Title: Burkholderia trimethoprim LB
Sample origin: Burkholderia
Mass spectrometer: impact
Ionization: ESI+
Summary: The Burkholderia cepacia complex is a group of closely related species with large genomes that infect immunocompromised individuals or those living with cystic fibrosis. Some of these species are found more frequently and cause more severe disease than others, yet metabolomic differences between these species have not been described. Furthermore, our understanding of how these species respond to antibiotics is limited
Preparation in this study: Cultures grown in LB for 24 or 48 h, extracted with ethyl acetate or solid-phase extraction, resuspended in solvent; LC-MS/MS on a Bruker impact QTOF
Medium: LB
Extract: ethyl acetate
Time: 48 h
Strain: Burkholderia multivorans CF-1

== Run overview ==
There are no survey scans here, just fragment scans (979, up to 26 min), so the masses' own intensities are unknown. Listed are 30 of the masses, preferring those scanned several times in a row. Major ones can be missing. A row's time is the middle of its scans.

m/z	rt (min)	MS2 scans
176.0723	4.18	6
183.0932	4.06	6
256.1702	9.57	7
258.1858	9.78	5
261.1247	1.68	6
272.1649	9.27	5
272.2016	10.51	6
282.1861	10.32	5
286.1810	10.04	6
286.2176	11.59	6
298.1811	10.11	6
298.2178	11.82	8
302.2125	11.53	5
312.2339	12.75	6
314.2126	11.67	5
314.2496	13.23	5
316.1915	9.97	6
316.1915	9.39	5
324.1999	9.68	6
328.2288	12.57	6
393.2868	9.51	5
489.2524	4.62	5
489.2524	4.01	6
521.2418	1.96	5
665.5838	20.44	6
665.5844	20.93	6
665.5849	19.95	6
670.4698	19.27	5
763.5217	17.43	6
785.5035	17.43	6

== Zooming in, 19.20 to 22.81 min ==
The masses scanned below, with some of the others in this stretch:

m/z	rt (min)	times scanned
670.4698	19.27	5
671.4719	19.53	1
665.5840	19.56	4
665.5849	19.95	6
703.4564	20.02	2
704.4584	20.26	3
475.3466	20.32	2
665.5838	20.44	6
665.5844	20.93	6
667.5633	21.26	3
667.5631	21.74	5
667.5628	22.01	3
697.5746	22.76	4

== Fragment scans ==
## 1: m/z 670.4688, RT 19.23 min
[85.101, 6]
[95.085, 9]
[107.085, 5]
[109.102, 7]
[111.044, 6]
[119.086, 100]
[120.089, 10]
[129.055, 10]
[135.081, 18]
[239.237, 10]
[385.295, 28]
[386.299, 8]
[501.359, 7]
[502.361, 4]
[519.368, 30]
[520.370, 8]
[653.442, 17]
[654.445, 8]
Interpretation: Ion formula probably C40H64NO7+.
Annotated peaks:
  653.442 C40H61O7+ (NH3 lost)
  519.368 C31H51O6+
  501.359 C31H49O5+
  385.295 C22H41O5+
  239.237 C16H31O+
  135.081 C9H11O+
  129.055 C6H9O3+
  119.086 C9H11+
  111.044 C6H7O2+
  109.102 C8H13+
  107.085 C8H11+
  95.085 C7H11+
  85.101 C6H13+
Possible structures for C40H60O7 [M+NH4]+ (probability):
  CCCCCCCCCCCCCCCC(=O)OCC(O)C1OC(c2ccc(C)c(C)c2)OC2COC(c3ccc(C)c(C)c3)OC21 (in silico) 11%
  CCCCCCCCCCCCCCCC(=O)OC(CO)C1OC(c2ccc(C)c(C)c2)OC2COC(c3ccc(C)c(C)c3)OC21 (in silico) 3%
  none of these 86%

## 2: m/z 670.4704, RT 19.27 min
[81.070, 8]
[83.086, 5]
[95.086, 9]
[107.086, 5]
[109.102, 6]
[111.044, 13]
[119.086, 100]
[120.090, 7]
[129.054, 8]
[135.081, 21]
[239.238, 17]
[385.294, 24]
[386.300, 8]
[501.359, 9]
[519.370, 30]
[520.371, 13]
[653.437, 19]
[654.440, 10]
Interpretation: Ion formula probably C40H64NO7+.
Annotated peaks:
  654.440 C39H60NO7+ (CH4 lost)
  653.437 C40H61O7+ (NH3 lost)
  519.370 C31H51O6+
  501.359 C31H49O5+
  385.294 C22H41O5+
  239.238 C16H31O+
  135.081 C9H11O+
  129.054 C6H9O3+
  119.086 C9H11+
  111.044 C6H7O2+
  109.102 C8H13+
  107.086 C8H11+
  95.086 C7H11+
  83.086 C6H11+
  81.070 C6H9+
Possible structures for C40H60O7 [M+NH4]+ (probability):
  CCCCCCCCCCCCCCCC(=O)OCC(O)C1OC(c2ccc(C)c(C)c2)OC2COC(c3ccc(C)c(C)c3)OC21 (in silico) 11%
  CCCCCCCCCCCCCCCC(=O)OC(CO)C1OC(c2ccc(C)c(C)c2)OC2COC(c3ccc(C)c(C)c3)OC21 (in silico) 3%
  none of these 86%

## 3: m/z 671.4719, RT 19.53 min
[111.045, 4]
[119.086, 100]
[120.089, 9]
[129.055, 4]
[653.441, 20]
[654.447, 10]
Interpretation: Ion formula probably C40H64NO7+. The selected precursor is its M+1 isotope peak.

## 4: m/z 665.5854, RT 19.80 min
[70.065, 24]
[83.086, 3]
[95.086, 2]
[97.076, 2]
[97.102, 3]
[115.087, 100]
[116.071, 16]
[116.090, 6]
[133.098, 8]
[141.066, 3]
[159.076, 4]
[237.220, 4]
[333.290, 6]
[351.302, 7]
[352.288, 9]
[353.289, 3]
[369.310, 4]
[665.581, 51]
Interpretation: Ion C40H77N2O5+, likely [M+H]+ of C40H76N2O5; structure open.
Annotated peaks:
  665.581 precursor
  352.288 C21H38NO3+
  333.290 C21H37N2O+
  159.076 C6H11N2O3+
  133.098 C5H13N2O2+
  116.071 C5H10NO2+
  115.087 C5H11N2O+
  70.065 C4H8N+
Possible structures for C40H76N2O5 [M+H]+ (probability):
  CCCCCCCCCCCCCC(CC(=O)NC(CCCN)C(=O)O)OC(=O)CCCCCCCCCC1CC1CCCCCC 47%
  CCCCCCCCCC=CCCCCCCCC(=O)OC(CCCCCCCC)CCCCCCC(=O)NC(CCCN)C(=O)O 12%
  CCCCCCC=CCCCCCCCC(=O)OC(CCCCCCCCCC)CCCCCCCC(=O)NC(CCCN)C(=O)O 3%
  none of these 38%

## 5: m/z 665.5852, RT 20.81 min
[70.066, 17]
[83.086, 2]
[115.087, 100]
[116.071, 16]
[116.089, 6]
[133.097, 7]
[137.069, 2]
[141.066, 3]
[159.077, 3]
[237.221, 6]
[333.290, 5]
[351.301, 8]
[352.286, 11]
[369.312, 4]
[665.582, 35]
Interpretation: Ion C40H77N2O5+, likely [M+H]+ of C40H76N2O5; structure open. Likely class: Carboxylic acids and derivatives.
Annotated peaks:
  665.582 precursor
  352.286 C21H38NO3+
  351.301 C21H39N2O2+
  333.290 C21H37N2O+
  237.221 C16H29O+
  133.097 C5H13N2O2+
  116.071 C5H10NO2+
  115.087 C5H11N2O+
  70.066 C4H8N+
Possible structures for C40H76N2O5 [M+H]+ (probability):
  CCCCCCCCCCCCCC(CC(=O)NC(CCCN)C(=O)O)OC(=O)CCCCCCCCCC1CC1CCCCCC 47%
  CCCCCCCCCC=CCCCCCCCC(=O)OC(CCCCCCCC)CCCCCCC(=O)NC(CCCN)C(=O)O 12%
  CCCCCCC=CCCCCCCCC(=O)OC(CCCCCCCCCC)CCCCCCCC(=O)NC(CCCN)C(=O)O 3%
  none of these 38%

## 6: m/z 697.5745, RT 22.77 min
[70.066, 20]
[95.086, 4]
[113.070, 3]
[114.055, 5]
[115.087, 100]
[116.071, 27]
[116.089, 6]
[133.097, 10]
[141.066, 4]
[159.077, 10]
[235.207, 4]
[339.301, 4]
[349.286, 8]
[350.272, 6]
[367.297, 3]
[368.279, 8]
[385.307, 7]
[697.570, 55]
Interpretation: Ion C40H77N2O7+, likely [M+H]+ of C40H76N2O7; structure open.
Annotated peaks:
  697.570 precursor
  385.307 C21H41N2O4+
  368.279 C21H38NO4+
  350.272 C21H36NO3+
  349.286 C21H37N2O2+
  159.077 C6H11N2O3+
  141.066 C6H9N2O2+
  133.097 C5H13N2O2+
  116.071 C5H10NO2+
  115.087 C5H11N2O+
  114.055 C5H8NO2+
  70.066 C4H8N+

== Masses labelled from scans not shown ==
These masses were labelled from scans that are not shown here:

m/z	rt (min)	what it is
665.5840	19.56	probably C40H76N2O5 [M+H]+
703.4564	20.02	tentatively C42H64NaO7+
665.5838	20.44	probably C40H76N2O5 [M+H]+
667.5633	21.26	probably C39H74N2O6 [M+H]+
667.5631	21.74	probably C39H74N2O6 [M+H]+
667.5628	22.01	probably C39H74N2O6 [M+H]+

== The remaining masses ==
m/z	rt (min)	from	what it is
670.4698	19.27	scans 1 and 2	tentatively C40H64NO7+
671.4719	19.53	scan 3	perhaps an isotope peak of C40H64NO7+
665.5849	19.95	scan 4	probably C40H76N2O5 [M+H]+
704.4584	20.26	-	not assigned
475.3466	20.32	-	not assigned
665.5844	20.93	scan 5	probably C40H76N2O5 [M+H]+
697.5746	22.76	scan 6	probably C40H76N2O7 [M+H]+